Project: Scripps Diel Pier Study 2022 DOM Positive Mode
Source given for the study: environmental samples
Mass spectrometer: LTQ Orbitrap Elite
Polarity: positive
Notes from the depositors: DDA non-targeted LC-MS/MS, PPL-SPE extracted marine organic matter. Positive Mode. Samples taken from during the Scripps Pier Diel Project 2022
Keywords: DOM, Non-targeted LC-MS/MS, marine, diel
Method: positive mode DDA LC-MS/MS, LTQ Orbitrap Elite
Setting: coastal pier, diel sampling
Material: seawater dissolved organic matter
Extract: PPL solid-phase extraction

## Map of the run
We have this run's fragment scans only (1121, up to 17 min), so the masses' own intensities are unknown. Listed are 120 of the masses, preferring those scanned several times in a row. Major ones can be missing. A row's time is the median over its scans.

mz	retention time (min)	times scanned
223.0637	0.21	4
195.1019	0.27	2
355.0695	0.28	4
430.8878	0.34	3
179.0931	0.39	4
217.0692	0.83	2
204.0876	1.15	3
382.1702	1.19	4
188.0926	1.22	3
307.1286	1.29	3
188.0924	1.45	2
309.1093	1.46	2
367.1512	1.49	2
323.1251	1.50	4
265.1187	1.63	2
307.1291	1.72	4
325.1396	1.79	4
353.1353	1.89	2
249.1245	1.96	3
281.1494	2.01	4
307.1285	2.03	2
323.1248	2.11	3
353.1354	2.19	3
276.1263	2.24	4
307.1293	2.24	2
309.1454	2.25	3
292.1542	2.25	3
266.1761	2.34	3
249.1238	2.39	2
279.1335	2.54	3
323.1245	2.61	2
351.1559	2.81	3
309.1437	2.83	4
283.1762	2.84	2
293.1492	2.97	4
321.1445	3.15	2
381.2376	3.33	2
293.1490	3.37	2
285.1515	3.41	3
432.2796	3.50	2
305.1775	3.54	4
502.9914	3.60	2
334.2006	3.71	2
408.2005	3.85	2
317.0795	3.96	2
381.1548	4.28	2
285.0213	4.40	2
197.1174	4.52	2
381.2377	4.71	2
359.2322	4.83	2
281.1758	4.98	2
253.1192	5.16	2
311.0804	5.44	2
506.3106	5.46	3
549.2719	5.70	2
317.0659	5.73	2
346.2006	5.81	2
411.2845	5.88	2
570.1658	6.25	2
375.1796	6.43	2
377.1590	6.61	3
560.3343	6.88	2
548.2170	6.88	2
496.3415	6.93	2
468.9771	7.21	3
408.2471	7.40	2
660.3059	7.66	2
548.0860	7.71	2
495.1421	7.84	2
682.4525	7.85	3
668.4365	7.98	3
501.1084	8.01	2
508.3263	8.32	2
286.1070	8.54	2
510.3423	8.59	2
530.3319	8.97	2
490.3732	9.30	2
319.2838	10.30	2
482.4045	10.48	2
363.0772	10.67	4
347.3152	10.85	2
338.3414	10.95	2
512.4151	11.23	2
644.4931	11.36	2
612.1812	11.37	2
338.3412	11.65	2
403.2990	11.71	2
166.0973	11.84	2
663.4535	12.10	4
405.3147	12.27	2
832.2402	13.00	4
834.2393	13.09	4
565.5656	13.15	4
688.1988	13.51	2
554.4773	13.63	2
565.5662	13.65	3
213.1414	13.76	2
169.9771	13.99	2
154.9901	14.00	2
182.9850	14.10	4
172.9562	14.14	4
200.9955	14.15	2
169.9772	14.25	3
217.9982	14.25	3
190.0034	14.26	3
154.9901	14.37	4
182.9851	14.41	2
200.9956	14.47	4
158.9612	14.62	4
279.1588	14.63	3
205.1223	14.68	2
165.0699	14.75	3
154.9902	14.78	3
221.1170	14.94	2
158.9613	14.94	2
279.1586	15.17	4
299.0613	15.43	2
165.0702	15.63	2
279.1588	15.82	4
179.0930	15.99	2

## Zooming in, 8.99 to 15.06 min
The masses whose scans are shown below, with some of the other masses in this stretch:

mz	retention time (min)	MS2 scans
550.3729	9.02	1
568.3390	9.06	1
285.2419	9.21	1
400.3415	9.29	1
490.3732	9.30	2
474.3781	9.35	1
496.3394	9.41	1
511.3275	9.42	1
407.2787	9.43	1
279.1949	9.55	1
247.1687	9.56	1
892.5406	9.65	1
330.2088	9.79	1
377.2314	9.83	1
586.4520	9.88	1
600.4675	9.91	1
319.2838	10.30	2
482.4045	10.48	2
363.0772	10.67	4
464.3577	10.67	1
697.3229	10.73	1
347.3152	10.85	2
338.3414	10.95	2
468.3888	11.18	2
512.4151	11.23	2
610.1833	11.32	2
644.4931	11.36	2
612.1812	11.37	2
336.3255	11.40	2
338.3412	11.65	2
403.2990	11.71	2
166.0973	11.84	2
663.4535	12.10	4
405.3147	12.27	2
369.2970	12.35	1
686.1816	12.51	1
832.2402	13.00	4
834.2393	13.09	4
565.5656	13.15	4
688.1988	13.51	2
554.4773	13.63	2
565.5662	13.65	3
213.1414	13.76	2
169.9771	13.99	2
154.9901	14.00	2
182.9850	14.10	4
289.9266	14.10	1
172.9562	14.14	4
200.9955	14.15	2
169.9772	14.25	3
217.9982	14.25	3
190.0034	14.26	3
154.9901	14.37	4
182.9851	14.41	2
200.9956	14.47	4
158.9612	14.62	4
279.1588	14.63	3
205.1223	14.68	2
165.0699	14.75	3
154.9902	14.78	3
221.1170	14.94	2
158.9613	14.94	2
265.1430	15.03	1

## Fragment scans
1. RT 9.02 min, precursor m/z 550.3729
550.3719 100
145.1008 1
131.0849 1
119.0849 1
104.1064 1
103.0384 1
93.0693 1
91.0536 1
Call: Level 4: C31H52NO7+.
Peak assignments: 91.0536 C7H7+; 93.0693 C7H9+; 103.0384 C4H7O3+; 104.1064 C5H14NO+; 119.0849 C9H11+; 131.0849 C10H11+; 145.1008 C11H13+; 550.3719 C31H52NO7+ precursor

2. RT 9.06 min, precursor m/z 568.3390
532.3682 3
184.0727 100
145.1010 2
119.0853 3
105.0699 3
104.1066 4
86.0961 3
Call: Level 3: LPC 22:6 | C30H50NO7P | [M+H]+.
Peak assignments: 104.1066 C5H14NO+; 184.0727 C5H15NO4P+

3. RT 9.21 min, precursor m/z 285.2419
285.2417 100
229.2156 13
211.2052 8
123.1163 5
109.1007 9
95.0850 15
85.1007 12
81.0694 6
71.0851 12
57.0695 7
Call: Ion formula C17H33O3+; adduct and structure open.
Peak assignments: 57.0695 C4H9+; 71.0851 C5H11+; 81.0694 C6H9+; 85.1007 C6H13+; 95.0850 C7H11+; 109.1007 C8H13+; 123.1163 C9H15+; 211.2052 C14H27O+ loss of C3H6O2; 229.2156 C14H29O2+ loss of C3H4O; 285.2417 C17H33O3+ precursor

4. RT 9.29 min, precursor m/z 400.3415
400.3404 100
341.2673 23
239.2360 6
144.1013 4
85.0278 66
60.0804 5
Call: Ion formula C23H46NO4+; adduct and structure open. Class: Fatty Acyls.
Peak assignments: 60.0804 C3H10N+; 85.0278 C4H5O2+; 144.1013 C7H14NO2+; 239.2360 C16H31O+; 341.2673 C20H37O4+ loss of C3H9N; 400.3404 C23H46NO4+ precursor

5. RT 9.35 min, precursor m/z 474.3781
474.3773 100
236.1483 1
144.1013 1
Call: Ion formula C26H52NO6+; adduct and structure open. Class: Carboxylic acids and derivatives.
Peak assignments: 144.1013 C7H14NO2+; 236.1483 C10H22NO5+; 474.3773 C26H52NO6+ precursor

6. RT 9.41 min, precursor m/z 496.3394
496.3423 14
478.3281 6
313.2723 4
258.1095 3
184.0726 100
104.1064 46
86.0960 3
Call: Fragments are those of a lysophosphatidylcholine. Mass fits LPC 16:0, C24H50NO7P, as [M+H]+. Branching and the place of the chain on the backbone are not determined.
Peak assignments: 104.1064 C5H14NO+; 184.0726 C5H15NO4P+; 313.2723 C19H37O3+; 478.3281 C24H49NO6P+ loss of H2O; 496.3423 C24H51NO7P+ precursor

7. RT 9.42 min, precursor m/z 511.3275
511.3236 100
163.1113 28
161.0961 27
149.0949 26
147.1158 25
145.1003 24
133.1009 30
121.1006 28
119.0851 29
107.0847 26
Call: C28H47O8+; most likely C28H46O8 as [M+H]+. No structure assigned. This scan alone may not settle the call.
Candidates for C28H46O8 [M+H]+, with the chance of each: Pladienolide F, CCC(O)C(C)C1OC1CC(C)(O)C=CC=C(C)C1OC(=O)CC(O)CCC(C)(O)C(O)C=CC1C: 0.16; Pladienolide G, CCC(O)C(C)(O)C1OC1CC(C)C=CC=C(C)C1OC(=O)CC(O)CCC(C)(O)C(O)C=CC1C: 0.07; something else: 0.77
Peak assignments: 107.0847 C8H11+; 119.0851 C9H11+; 121.1006 C9H13+; 133.1009 C10H13+; 145.1003 C11H13+; 147.1158 C11H15+; 149.0949 C10H13O+; 161.0961 C11H13O+; 163.1113 C11H15O+; 511.3236 C28H47O8+ precursor

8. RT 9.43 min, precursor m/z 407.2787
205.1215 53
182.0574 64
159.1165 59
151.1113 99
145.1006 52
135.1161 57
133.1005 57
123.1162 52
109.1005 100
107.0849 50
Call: C24H39O5+; most likely C24H38O5 as [M+H]+. No structure assigned.
Peak assignments: 107.0849 C8H11+; 109.1005 C8H13+; 123.1162 C9H15+; 133.1005 C10H13+; 135.1161 C10H15+; 145.1006 C11H13+; 151.1113 C10H15O+; 159.1165 C12H15+; 182.0574 C9H10O4+•; 205.1215 C13H17O2+

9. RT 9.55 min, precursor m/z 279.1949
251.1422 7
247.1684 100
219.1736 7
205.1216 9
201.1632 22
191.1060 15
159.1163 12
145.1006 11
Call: Ion formula C17H27O3+; adduct and structure open.
Peak assignments: 145.1006 C11H13+; 159.1163 C12H15+; 191.1060 C12H15O2+ loss of C5H12O; 201.1632 C15H21+ loss of C2H6O3; 205.1216 C13H17O2+ loss of C4H10O; 219.1736 C15H23O+ loss of C2H4O2; 247.1684 C16H23O2+ loss of CH4O

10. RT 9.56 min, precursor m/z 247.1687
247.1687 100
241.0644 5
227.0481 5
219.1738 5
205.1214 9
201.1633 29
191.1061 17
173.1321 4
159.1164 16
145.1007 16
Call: Ion formula C16H23O2+; adduct and structure open.
Peak assignments: 145.1007 C11H13+; 159.1164 C12H15+ loss of C4H8O2; 173.1321 C13H17+ loss of C3H6O2; 191.1061 C12H15O2+ loss of C4H8; 201.1633 C15H21+ loss of CH2O2; 205.1214 C13H17O2+ loss of C3H6; 219.1738 C15H23O+ loss of CO; 247.1687 C16H23O2+ precursor

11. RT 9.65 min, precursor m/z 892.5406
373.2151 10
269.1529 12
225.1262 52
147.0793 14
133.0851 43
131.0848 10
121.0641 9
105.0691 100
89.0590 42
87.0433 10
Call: C48H78NO14+; most likely C48H74O14 as [M+NH4]+. No structure assigned. Class: Benzene and substituted derivatives.
Peak assignments: 87.0433 C4H7O2+; 105.0691 C8H9+; 121.0641 C8H9O+; 131.0848 C10H11+; 147.0793 C10H11O+; 225.1262 C16H17O+; 269.1529 C18H21O2+; 373.2151 C26H29O2+

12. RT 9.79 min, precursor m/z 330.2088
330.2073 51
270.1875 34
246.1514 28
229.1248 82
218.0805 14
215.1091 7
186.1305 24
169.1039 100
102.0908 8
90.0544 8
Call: C17H32NO3S+; most likely C17H31NO3S as [M+H]+. No structure assigned. Class: Carboxylic acids and derivatives.
Peak assignments: 90.0544 C3H8NO2+; 102.0908 C5H12NO+; 169.1039 C10H17S+; 186.1305 C10H20NS+; 215.1091 C11H19O2S+; 229.1248 C12H21O2S+; 246.1514 C12H24NO2S+ loss of C5H8O; 270.1875 C15H28NOS+ loss of C2H4O2; 330.2073 C17H32NO3S+ precursor

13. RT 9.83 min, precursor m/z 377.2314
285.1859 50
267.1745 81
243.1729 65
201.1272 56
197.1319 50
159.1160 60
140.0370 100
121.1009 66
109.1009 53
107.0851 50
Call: C22H33O5+; most likely C22H32O5 as [M+H]+. No structure assigned.
Peak assignments: 107.0851 C8H11+; 109.1009 C8H13+; 121.1009 C9H13+; 159.1160 C12H15+; 197.1319 C15H17+; 201.1272 C14H17O+; 243.1729 C17H23O+

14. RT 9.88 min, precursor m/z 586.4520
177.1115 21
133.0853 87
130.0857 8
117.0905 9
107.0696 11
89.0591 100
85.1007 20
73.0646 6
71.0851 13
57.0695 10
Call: Ion formula C29H64NO10+; adduct and structure open. Class: Organooxygen compounds.
Peak assignments: 57.0695 C4H9+; 71.0851 C5H11+; 73.0646 C4H9O+; 85.1007 C6H13+; 89.0591 C4H9O2+; 107.0696 C4H11O3+; 117.0905 C6H13O2+; 133.0853 C6H13O3+; 177.1115 C8H17O4+

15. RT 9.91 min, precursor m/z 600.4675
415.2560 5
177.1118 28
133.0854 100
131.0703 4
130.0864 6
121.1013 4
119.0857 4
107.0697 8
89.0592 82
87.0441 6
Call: Polidocanol, CCCCCCCCCCCCOCCOCCOCCOCCOCCOCCOCCOCCOCCO or a close isomer (C30H62O10, [M+NH4]+). Class: Organooxygen compounds.
Candidates for C30H62O10 [M+NH4]+, with the chance of each: Polidocanol, CCCCCCCCCCCCOCCOCCOCCOCCOCCOCCOCCOCCOCCO: 0.42; something else: 0.58
Peak assignments: 87.0441 C4H7O2+; 89.0592 C4H9O2+; 107.0697 C4H11O3+; 131.0703 C6H11O3+; 133.0854 C6H13O3+; 177.1118 C8H17O4+

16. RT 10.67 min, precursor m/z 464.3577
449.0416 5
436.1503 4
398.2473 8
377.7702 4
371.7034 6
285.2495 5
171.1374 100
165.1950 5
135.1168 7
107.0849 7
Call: [M+NH4]+ of C24H46O7; a weak lead is Tetraethylene glycol di(2-ethylhexanoate), CCCCC(CC)C(=O)OCCOCCOCCOCCOC(=O)C(CC)CCCC or something close to it.
Candidates for C24H46O7 [M+NH4]+, with the chance of each: Tetraethylene glycol di(2-ethylhexanoate), CCCCC(CC)C(=O)OCCOCCOCCOCCOC(=O)C(CC)CCCC: 0.36; 2-[2-[2-(2-octanoyloxyethoxy)ethoxy]ethoxy]ethyl octanoate, CCCCCCCC(=O)OCCOCCOCCOCCOC(=O)CCCCCCC: 0.05; CC(C)CCCCC(=O)OCCOCCOCCOCCOC(=O)CCCCC(C)C: 0.05; CCCCCCCC(=O)OCCOCCOCCOCCOC(=O)C(CC)CCCC: 0.05; something else: 0.49
Peak assignments: 107.0849 C8H11+; 135.1168 C10H15+; 171.1374 C10H19O2+

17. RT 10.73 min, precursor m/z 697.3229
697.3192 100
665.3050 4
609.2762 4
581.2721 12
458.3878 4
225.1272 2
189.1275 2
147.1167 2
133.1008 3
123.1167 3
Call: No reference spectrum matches. No formula scored well. Low-mass fragments fit 147.1167 C11H15+, 133.1008 C10H13+, 123.1167 C9H15+.

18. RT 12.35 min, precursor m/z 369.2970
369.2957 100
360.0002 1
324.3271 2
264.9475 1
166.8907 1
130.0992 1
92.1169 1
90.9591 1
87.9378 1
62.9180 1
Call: Ion formula C20H42NaO4+; adduct and structure open. This ion alone may not settle the call.

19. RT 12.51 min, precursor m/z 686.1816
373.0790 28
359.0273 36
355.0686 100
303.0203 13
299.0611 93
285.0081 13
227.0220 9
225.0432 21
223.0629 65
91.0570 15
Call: Reads as siloxane background ion.

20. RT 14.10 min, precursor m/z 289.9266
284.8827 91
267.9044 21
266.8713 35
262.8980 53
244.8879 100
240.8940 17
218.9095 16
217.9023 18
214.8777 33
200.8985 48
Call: Reads as inorganic or metal-containing ion.

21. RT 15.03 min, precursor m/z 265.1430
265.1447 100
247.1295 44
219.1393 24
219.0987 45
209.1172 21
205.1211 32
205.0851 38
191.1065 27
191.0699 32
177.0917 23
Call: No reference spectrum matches. No formula scored well. Precursor loses C2H4O2 to 205.1211.

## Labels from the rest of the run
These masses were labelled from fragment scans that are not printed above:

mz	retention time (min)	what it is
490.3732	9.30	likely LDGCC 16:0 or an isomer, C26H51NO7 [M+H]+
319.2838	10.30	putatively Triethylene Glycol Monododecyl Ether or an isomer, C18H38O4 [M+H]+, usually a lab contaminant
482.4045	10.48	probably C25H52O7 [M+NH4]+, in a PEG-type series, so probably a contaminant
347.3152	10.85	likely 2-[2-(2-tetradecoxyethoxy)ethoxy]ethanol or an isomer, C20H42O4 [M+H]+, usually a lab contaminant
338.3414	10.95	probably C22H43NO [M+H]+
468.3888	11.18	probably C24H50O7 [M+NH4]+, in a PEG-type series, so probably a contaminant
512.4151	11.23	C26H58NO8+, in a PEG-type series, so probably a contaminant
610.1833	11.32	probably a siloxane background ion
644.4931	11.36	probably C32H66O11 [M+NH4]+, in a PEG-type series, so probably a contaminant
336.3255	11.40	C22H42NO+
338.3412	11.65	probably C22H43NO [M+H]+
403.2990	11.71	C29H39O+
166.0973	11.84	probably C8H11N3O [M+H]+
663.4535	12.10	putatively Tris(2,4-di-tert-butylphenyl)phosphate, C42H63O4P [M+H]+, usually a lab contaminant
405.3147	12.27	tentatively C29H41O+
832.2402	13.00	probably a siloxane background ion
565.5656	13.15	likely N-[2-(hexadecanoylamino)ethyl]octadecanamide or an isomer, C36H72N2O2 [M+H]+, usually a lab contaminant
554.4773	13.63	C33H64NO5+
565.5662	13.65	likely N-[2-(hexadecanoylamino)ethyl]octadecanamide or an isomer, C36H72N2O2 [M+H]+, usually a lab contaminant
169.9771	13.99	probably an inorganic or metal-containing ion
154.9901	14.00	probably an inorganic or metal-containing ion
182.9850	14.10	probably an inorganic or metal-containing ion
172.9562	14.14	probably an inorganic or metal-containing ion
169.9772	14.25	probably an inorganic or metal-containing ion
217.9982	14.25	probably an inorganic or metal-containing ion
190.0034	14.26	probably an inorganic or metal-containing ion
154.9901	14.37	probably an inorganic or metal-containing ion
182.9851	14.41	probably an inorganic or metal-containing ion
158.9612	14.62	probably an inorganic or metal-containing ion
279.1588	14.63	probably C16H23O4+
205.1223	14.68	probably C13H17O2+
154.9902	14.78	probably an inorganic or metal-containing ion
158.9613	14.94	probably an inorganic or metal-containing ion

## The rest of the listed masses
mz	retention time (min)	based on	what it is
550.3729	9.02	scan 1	C31H52NO7+
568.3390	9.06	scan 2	LPC 22:6, C30H50NO7P [M+H]+
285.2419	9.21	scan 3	C17H33O3+
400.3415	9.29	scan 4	C23H46NO4+
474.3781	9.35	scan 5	C26H52NO6+
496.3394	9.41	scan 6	LPC 16:0, C24H50NO7P [M+H]+
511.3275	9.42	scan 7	probably C28H46O8 [M+H]+
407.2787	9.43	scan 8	probably C24H38O5 [M+H]+
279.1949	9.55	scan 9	C17H27O3+
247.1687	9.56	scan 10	C16H23O2+
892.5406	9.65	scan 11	probably C48H74O14 [M+NH4]+
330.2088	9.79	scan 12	probably C17H31NO3S [M+H]+
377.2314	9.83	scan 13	probably C22H32O5 [M+H]+
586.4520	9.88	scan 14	C29H64NO10+
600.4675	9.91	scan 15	Polidocanol or an isomer, C30H62O10 [M+NH4]+, usually a lab contaminant
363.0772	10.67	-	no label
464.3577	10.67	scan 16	tentatively Tetraethylene glycol di(2-ethylhexanoate) or an isomer, C24H46O7 [M+NH4]+, usually a lab contaminant
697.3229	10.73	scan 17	no label
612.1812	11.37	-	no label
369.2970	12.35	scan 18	probably C20H42NaO4+
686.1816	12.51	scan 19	probably a siloxane background ion
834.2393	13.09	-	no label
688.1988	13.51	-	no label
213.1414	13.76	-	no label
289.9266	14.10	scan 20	probably an inorganic or metal-containing ion
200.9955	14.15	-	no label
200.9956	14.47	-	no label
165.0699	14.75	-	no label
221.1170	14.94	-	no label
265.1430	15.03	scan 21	no label